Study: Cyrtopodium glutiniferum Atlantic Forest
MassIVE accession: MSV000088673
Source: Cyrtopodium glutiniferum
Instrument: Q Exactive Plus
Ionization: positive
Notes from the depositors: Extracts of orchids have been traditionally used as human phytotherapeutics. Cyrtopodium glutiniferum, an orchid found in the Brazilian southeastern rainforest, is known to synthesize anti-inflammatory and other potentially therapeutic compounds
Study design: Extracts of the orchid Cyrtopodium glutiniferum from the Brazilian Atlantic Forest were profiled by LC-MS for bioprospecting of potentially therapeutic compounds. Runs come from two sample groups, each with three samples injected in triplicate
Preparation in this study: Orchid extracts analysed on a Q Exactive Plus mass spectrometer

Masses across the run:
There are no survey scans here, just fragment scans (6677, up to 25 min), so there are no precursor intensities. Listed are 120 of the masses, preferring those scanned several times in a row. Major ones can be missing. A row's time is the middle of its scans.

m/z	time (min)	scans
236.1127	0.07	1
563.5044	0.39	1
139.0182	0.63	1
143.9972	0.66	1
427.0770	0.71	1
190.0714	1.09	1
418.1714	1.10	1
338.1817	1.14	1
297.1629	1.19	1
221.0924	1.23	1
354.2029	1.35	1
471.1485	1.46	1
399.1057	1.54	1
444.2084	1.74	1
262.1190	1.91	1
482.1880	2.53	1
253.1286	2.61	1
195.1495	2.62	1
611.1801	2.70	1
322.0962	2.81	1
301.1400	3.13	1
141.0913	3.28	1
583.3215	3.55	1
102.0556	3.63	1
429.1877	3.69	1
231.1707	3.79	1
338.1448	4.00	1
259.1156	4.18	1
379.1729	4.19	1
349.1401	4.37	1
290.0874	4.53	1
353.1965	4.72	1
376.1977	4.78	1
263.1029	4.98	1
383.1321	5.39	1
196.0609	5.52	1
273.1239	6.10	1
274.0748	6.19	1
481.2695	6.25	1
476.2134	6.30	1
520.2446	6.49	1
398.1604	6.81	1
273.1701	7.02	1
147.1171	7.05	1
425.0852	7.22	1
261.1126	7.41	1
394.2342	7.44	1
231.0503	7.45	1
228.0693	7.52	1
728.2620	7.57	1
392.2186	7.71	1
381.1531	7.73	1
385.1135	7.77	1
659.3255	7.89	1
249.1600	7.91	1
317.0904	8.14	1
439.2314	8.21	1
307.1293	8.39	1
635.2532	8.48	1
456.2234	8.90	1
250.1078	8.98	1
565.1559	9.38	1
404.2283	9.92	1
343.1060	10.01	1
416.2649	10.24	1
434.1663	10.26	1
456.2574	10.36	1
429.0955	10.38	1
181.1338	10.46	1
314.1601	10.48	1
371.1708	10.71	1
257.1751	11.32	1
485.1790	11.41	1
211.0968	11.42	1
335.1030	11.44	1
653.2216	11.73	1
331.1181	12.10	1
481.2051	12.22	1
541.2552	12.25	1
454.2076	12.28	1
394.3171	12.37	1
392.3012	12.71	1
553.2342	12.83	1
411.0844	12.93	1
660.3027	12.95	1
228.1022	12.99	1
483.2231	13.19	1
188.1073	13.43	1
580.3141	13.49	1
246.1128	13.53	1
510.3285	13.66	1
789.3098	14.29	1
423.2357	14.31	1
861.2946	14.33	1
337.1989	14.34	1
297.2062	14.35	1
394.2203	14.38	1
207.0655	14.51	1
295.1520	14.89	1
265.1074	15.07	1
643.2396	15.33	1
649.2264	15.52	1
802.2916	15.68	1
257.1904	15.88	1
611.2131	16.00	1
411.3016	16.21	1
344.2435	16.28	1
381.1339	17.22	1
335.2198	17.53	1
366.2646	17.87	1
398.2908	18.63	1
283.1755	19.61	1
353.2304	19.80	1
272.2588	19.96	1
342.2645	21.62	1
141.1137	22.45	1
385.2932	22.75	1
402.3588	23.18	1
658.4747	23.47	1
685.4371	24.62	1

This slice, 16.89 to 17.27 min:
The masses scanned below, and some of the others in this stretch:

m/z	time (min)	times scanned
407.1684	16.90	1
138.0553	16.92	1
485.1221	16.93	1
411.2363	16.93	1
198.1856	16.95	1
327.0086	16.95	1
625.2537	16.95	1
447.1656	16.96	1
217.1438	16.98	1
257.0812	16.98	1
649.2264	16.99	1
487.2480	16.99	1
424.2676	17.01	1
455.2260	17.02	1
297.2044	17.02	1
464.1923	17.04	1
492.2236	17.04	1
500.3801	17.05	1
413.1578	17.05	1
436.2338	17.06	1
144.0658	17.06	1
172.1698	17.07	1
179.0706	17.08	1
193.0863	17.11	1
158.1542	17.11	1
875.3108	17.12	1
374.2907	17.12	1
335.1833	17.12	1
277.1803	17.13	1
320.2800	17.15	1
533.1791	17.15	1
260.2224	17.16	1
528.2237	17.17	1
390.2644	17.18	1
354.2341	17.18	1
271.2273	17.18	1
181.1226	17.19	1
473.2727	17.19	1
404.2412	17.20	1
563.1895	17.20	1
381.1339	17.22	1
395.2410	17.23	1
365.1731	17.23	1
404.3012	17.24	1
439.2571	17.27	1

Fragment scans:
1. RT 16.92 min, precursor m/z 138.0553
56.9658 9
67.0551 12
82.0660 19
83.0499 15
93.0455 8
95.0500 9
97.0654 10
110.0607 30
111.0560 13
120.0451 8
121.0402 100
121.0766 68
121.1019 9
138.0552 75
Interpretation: Tentative composition C7H8NO2+. Much of the strong signal is not assigned to this ion.

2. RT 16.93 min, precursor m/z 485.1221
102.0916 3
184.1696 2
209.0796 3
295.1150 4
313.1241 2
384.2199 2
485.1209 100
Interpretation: The ion is C23H26KO9+. This ion alone may not settle the call.

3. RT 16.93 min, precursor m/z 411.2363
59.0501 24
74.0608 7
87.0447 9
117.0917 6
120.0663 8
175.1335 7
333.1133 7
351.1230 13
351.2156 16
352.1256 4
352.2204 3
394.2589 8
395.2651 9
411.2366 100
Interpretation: Ion C20H36NaO7+, likely [M+Na]+ of C20H36O7; structure open. Estimated probability 0.88.
Assigned peaks: 59.0501 C3H7O+; 87.0447 C4H7O2+; 117.0917 C6H13O2+; 175.1335 C9H19O3+; 351.2156 C18H32NaO5+ loss of C2H4O2; 411.2366 precursor

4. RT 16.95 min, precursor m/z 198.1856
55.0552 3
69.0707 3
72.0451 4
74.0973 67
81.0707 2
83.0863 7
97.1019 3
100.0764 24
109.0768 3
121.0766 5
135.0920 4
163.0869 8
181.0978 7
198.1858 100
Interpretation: The ion is C12H24NO+. Estimated probability 0.94.
Assigned peaks: 55.0552 C4H7+; 69.0707 C5H9+; 72.0451 C3H6NO+; 74.0973 C4H12N+; 83.0863 C6H11+; 97.1019 C7H13+; 100.0764 C5H10NO+ loss of C7H14; 198.1858 precursor

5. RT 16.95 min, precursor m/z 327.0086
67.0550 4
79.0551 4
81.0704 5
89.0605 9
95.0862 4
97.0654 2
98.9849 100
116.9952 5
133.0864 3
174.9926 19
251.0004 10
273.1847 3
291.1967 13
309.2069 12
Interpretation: Ion C9H19Cl3O4P+, likely [M+H]+ of C9H18Cl3O4P; structure open.

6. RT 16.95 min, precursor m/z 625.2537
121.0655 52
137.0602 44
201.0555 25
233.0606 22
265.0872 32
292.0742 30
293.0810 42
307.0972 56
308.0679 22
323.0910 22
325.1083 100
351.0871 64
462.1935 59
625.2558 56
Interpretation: Likely Grossamide or its isomer, COc1cc(C2Oc3c(OC)cc(C=CC(=O)NCCc4ccc(O)cc4)cc3C2C(=O)NCCc2ccc(O)cc2)ccc1O or a close isomer (C36H36N2O8, [M+H]+). Estimated probability 0.89.
Structure candidates for C36H36N2O8 [M+H]+, most likely first: Grossamide or its isomer, COc1cc(C2Oc3c(OC)cc(C=CC(=O)NCCc4ccc(O)cc4)cc3C2C(=O)NCCc2ccc(O)cc2)ccc1O 0.48; COc1cc(C=C(Oc2ccc(C=CC(=O)NCCc3ccc(O)cc3)cc2OC)C(=O)NCCc2ccc(O)cc2)ccc1O 0.03; none of these 0.49
Assigned peaks: 121.0655 C8H9O+; 137.0602 C8H9O2+; 201.0555 C12H9O3+; 233.0606 C16H9O2+; 265.0872 C17H13O3+; 292.0742 C18H12O4+•; 307.0972 C19H15O4+; 325.1083 C19H17O5+; 351.0871 C20H15O6+; 462.1935 C27H28NO6+; 625.2558 precursor

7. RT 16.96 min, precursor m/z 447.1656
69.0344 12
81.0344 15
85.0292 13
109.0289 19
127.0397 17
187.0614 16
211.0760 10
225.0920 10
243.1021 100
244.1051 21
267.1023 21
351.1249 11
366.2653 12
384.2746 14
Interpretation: Ion C23H27O9+, likely [M+H]+ of C23H26O9; structure open. Estimated probability 0.99.
Assigned peaks: 69.0344 C4H5O+; 81.0344 C5H5O+; 85.0292 C4H5O2+; 109.0289 C6H5O2+; 127.0397 C6H7O3+; 187.0614 C8H11O5+; 211.0760 C14H11O2+; 225.0920 C15H13O2+; 243.1021 C15H15O3+; 267.1023 C17H15O3+; 351.1249 C21H19O5+

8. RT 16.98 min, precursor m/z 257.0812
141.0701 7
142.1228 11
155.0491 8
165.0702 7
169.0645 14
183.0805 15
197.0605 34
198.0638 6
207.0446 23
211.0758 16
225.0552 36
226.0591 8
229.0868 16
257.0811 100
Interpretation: Ion C15H13O4+, likely [M+H]+ of C15H12O4; structure open. Estimated probability 0.77.
Assigned peaks: 141.0701 C11H9+; 155.0491 C11H7O+; 165.0702 C13H9+ loss of C2H4O4; 183.0805 C13H11O+ loss of C2H2O3; 197.0605 C13H9O2+ loss of C2H4O2; 211.0758 C14H11O2+ loss of CH2O2; 225.0552 C14H9O3+ loss of CH4O; 229.0868 C14H13O3+ loss of CO; 257.0811 precursor

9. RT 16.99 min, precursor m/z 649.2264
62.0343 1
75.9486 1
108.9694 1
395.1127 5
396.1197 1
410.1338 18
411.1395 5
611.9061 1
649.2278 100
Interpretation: Unknown.

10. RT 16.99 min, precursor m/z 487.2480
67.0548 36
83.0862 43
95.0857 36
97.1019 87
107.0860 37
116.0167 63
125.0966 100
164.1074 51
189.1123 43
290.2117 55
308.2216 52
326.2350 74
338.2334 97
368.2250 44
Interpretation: Small ions: 164.1074 C10H14NO+, 125.0966 C8H13O+, 107.0860 C8H11+, 97.1019 C7H13+, 95.0857 C7H11+, 83.0862 C6H11+, 67.0548 C5H7+. Ranked ion formulas (unconfirmed): C23H39N2O7S+ 0.20.

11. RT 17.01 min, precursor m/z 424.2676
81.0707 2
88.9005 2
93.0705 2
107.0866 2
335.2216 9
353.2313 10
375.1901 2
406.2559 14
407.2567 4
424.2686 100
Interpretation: Ion C21H39NNaO6+, likely [M+Na]+ of C21H39NO6; structure open. Estimated probability 0.97.
Assigned peaks: 81.0707 C6H9+; 93.0705 C7H9+; 107.0866 C8H11+; 335.2216 C18H32NaO4+ loss of C3H7NO2; 353.2313 C18H34NaO5+ loss of C3H5NO; 424.2686 precursor

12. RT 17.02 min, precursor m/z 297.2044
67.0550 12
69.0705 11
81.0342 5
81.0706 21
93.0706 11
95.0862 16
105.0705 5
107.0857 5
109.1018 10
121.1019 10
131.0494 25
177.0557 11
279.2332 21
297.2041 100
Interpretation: Ion C15H30NaO4+, likely [M+Na]+ of C15H30O4; structure open. Estimated probability 0.86.
Assigned peaks: 67.0550 C5H7+; 69.0705 C5H9+; 81.0342 C5H5O+; 81.0706 C6H9+; 93.0706 C7H9+; 95.0862 C7H11+; 105.0705 C8H9+; 107.0857 C8H11+; 109.1018 C8H13+; 121.1019 C9H13+; 297.2041 precursor

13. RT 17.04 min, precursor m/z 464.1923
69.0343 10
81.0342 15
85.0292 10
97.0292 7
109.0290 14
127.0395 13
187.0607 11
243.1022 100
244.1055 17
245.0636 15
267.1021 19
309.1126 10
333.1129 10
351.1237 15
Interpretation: Elutes with scan 7, and together they fit one molecule, C23H26O9, as [M+H]+ there and [M+NH4]+ here. The ion is then C23H30NO9+.
Assigned peaks: 69.0343 C4H5O+; 81.0342 C5H5O+; 85.0292 C4H5O2+; 97.0292 C5H5O2+; 109.0290 C6H5O2+; 127.0395 C6H7O3+; 187.0607 C8H11O5+; 243.1022 C15H15O3+; 267.1021 C17H15O3+; 351.1237 C21H19O5+

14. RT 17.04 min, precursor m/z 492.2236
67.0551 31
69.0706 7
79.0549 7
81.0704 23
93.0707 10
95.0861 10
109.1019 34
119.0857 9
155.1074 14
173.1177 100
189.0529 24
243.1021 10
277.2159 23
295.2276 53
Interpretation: Small ions: 173.1177 C9H17O3+, 155.1074 C9H15O2+, 119.0857 C9H11+, 109.1019 C8H13+, 95.0861 C7H11+, 93.0707 C7H9+, 81.0704 C6H9+, 79.0549 C6H7+, 69.0706 C5H9+, 67.0551 C5H7+.

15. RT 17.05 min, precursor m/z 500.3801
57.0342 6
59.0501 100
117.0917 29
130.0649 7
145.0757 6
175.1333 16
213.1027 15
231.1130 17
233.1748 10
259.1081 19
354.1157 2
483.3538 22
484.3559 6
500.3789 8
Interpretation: Tentatively PPG (8), CC(O)COC(C)COC(C)COC(C)COC(C)COC(C)COC(C)COC(C)CO (C24H50O9, [M+NH4]+). Estimated probability 0.67.
Structure candidates for C24H50O9 [M+NH4]+, most likely first: PPG (8), CC(O)COC(C)COC(C)COC(C)COC(C)COC(C)COC(C)COC(C)CO 0.67; CC(O)COC(C)COC(C)COC(C)COCC(C)OCC(C)OCC(C)OCC(C)O 0.06; none of these 0.27
Assigned peaks: 57.0342 C3H5O+; 59.0501 C3H7O+; 117.0917 C6H13O2+; 175.1333 C9H19O3+; 500.3789 precursor

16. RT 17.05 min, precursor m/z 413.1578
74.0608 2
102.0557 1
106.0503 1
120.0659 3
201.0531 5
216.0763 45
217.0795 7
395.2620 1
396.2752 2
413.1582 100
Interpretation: Ion C21H26NaO7+, likely [M+Na]+ of C21H26O7; structure open. Estimated probability 0.97.
Structure candidates for C21H26O7 [M+Na]+, most likely first: C=CCc1cc(OC)c(OC(CO)C(O)c2ccc(O)c(OC)c2)c(OC)c1 (in silico) 0.07; C=CCc1cc(OC)c(OC(C)C(O)c2cc(O)c(O)c(OC)c2)c(OC)c1 (in silico) 0.06; none of these 0.87
Assigned peaks: 201.0531 C10H10NaO3+; 216.0763 C11H13NaO3+•; 413.1582 precursor

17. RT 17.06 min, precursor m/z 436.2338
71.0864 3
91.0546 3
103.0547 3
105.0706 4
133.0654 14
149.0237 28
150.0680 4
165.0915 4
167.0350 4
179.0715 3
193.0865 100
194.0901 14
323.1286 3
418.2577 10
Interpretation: Ion C23H34NO7+, likely [M+NH4]+ of C23H30O7; structure open. Estimated probability 0.99.
Structure candidates for C23H30O7 [M+NH4]+, most likely first: C=CCc1cc(OC)c(OC(C)C(O)c2cc(OC)c(OC)c(OC)c2)c(OC)c1 0.25; C=CCc1cc(OC)c(OC(C)C(OC)c2cc(OC)c(O)c(OC)c2)c(OC)c1 (in silico) 0.09; none of these 0.66
Assigned peaks: 105.0706 C8H9+; 133.0654 C9H9O+; 149.0237 C8H5O3+; 165.0915 C10H13O2+; 167.0350 C8H7O4+; 193.0865 C11H13O3+

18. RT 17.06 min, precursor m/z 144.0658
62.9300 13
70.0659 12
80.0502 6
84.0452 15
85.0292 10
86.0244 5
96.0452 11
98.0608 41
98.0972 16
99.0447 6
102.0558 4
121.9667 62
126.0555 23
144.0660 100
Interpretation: The ion is C6H10NO3+. May be an in-source fragment. Estimated probability 1.00.
Assigned peaks: 70.0659 C4H8N+ loss of C2H2O3; 80.0502 C5H6N+ loss of CH2O2 + H2O; 84.0452 C4H6NO+ loss of C2H4O2; 85.0292 C4H5O2+ loss of C2H5NO; 86.0244 C3H4NO2+ loss of C3H6O; 96.0452 C5H6NO+ loss of CH4O2; 98.0608 C5H8NO+ loss of CH2O2; 99.0447 C5H7O2+ loss of CH3NO; 102.0558 C4H8NO2+ loss of C2H2O; 126.0555 C6H8NO2+ loss of H2O; 144.0660 precursor

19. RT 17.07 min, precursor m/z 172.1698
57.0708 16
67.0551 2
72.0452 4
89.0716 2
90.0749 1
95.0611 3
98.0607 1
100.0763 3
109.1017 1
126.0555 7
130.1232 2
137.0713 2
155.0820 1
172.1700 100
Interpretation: [M+H]+ of C10H21NO; a weak lead is N,N-Dimethyloctanamide, CCCCCCCC(=O)N(C)C or something close to it. Estimated probability 0.54.
Structure candidates for C10H21NO [M+H]+, most likely first: N,N-Dimethyloctanamide, CCCCCCCC(=O)N(C)C 0.38; none of these 0.62
Assigned peaks: 57.0708 C4H9+; 67.0551 C5H7+; 72.0452 C3H6NO+; 100.0763 C5H10NO+ loss of C5H12; 109.1017 C8H13+; 130.1232 C7H16NO+ loss of C3H6; 172.1700 precursor

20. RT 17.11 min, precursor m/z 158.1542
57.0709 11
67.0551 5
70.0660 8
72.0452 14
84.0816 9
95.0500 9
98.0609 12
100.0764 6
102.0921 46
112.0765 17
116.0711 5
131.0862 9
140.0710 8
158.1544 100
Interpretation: The ion is C9H20NO+. Estimated probability 0.96.
Assigned peaks: 57.0709 C4H9+; 67.0551 C5H7+; 70.0660 C4H8N+ loss of C5H12O; 72.0452 C3H6NO+ loss of C6H14; 84.0816 C5H10N+ loss of C4H10O; 100.0764 C5H10NO+ loss of C4H10; 102.0921 C5H12NO+ loss of C4H8; 158.1544 precursor

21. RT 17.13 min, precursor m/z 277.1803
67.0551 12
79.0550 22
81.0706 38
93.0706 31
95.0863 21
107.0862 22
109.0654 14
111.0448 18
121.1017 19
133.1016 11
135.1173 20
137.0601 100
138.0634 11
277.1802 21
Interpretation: The ion is C17H25O3+. Estimated probability 1.00.
Structure candidates for C17H24O3 [M+H]+, most likely first: shogaol, CCCCCC=CC(=O)CCc1ccc(O)c(OC)c1 0.31; none of these 0.69
Assigned peaks: 67.0551 C5H7+; 79.0550 C6H7+; 81.0706 C6H9+; 93.0706 C7H9+; 95.0863 C7H11+; 107.0862 C8H11+; 109.0654 C7H9O+; 111.0448 C6H7O2+; 121.1017 C9H13+; 133.1016 C10H13+; 135.1173 C10H15+; 137.0601 C8H9O2+; 277.1802 precursor

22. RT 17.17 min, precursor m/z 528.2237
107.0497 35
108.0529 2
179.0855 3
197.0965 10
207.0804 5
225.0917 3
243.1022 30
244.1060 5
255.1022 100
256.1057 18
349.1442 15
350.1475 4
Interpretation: Ion C28H34NO9+, likely [M+NH4]+ of C28H30O9; structure open. Estimated probability 0.99.
Assigned peaks: 107.0497 C7H7O+; 197.0965 C14H13O+; 243.1022 C15H15O3+; 255.1022 C16H15O3+

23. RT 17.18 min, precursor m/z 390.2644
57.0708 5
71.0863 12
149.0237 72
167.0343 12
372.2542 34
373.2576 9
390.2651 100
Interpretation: The ion is C23H36NO4+. Estimated probability 1.00.
Assigned peaks: 57.0708 C4H9+; 71.0863 C5H11+; 149.0237 C8H5O3+; 167.0343 C8H7O4+; 390.2651 precursor

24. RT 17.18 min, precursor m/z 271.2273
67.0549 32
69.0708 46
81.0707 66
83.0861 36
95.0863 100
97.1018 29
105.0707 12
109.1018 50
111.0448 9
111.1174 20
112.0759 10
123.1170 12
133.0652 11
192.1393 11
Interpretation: The ion is C16H31O3+. Estimated probability 0.99.
Assigned peaks: 67.0549 C5H7+; 69.0708 C5H9+; 81.0707 C6H9+; 83.0861 C6H11+; 95.0863 C7H11+; 97.1018 C7H13+; 105.0707 C8H9+; 109.1018 C8H13+; 111.0448 C6H7O2+; 111.1174 C8H15+; 123.1170 C9H15+

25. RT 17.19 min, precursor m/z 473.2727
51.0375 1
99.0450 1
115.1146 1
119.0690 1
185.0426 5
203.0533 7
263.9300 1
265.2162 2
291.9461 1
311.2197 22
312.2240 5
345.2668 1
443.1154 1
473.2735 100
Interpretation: Ion C22H42NaO9+, likely [M+Na]+ of C22H42O9; structure open.

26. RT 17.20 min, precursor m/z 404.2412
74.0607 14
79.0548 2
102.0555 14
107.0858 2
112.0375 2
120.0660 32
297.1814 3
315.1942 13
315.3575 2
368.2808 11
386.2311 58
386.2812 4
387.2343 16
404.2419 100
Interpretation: Ion C21H35NNaO5+, likely [M+Na]+ of C21H35NO5; structure open. Estimated probability 0.99.
Assigned peaks: 74.0607 C3H8NO+; 79.0548 C6H7+; 102.0555 C4H8NO2+; 120.0660 C4H10NO3+; 315.1942 C18H28NaO3+ loss of C3H7NO2; 386.2311 C21H33NNaO4+ loss of H2O; 404.2419 precursor

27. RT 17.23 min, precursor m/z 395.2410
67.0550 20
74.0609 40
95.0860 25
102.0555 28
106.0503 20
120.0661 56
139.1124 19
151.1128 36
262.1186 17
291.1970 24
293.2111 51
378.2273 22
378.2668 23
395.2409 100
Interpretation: Small ions: 151.1128 C10H15O+, 139.1124 C9H15O+, 120.0661 C4H10NO3+, 106.0503 C3H8NO3+, 102.0555 C4H8NO2+, 95.0860 C7H11+, 74.0609 C3H8NO+, 67.0550 C5H7+.

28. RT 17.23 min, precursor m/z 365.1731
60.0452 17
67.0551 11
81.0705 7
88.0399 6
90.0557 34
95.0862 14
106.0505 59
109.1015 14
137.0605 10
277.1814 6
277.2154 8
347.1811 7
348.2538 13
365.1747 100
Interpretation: The ion is C18H30KO5+. This ion alone may not settle the call.

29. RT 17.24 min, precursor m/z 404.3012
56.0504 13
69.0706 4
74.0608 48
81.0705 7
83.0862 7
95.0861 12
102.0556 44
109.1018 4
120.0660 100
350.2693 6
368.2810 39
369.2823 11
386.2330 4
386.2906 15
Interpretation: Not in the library, but it fragments like 3-hydroxyhexadecanoyl threonine (CCCCCCCCCCCCCC(O)CC(=O)NC(C(=O)O)C(C)O) offset by +30.0106 = +CH2O. Likely C21H41NO6, observed as [M+H]+. The formula is firmer than the structure.
Assigned peaks: 56.0504 C3H6N+; 69.0706 C5H9+; 74.0608 C3H8NO+; 81.0705 C6H9+; 83.0862 C6H11+; 95.0861 C7H11+; 102.0556 C4H8NO2+; 109.1018 C8H13+; 120.0660 C4H10NO3+; 368.2810 C21H38NO4+ loss of 2 H2O

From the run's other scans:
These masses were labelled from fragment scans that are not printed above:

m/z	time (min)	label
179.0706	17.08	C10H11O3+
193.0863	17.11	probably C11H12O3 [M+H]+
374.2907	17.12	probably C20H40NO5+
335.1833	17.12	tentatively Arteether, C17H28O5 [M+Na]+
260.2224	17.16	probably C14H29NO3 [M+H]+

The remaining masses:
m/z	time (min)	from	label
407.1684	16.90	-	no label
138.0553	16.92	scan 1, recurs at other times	tentatively C7H8NO2+ (the spectrum may be mixed) (perhaps background, or a peak's tail)
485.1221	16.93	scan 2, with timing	probably [M+K]+ of the molecule that gives 447.1656 (C23H26O9)
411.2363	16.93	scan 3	probably C20H36O7 [M+Na]+
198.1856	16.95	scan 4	C12H24NO+
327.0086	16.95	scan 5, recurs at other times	probably C9H18Cl3O4P [M+H]+ (perhaps background, or a peak's tail)
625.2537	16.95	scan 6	likely Grossamide or its isomer, C36H36N2O8 [M+H]+
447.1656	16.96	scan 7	probably C23H26O9 [M+H]+
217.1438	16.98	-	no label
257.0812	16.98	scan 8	probably C15H12O4 [M+H]+
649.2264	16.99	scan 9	no label
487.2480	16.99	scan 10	no label
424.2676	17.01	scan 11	probably C21H39NO6 [M+Na]+
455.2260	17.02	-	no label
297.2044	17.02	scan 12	probably C15H30O4 [M+Na]+
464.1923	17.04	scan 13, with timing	probably [M+NH4]+ of the molecule that gives 447.1656 (C23H26O9)
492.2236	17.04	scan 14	no label
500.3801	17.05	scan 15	tentatively PPG (8), C24H50O9 [M+NH4]+, usually a lab contaminant
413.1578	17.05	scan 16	probably C21H26O7 [M+Na]+
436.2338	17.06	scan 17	probably C23H30O7 [M+NH4]+
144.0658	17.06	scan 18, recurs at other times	C6H10NO3+ (perhaps background, or a peak's tail)
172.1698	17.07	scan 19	tentatively N,N-Dimethyloctanamide or an isomer, C10H21NO [M+H]+, usually a lab contaminant
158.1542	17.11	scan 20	C9H20NO+
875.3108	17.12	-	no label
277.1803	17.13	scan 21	C17H25O3+
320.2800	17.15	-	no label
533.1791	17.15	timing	probably [M+Na]+ of the molecule that gives 528.2237 (C28H30O9)
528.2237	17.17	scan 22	probably C28H30O9 [M+NH4]+
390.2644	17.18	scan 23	C23H36NO4+
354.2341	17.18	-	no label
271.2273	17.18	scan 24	C16H31O3+
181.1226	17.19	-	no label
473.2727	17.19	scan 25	probably C22H42O9 [M+Na]+
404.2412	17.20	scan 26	probably C21H35NO5 [M+Na]+
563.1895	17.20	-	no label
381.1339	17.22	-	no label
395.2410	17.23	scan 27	no label
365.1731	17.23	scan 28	probably C18H30KO5+
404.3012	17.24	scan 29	probably C21H41NO6 [M+H]+
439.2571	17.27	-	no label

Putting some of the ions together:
- At 16.96 min, 3 masses probably come from one molecule, C23H26O9: 447.1656 [M+H]+, 464.1923 [M+NH4]+ and 485.1221 [M+K]+.
- At 17.17 min, 2 masses probably come from one molecule, C28H30O9: 528.2237 [M+NH4]+ and 533.1791 [M+Na]+.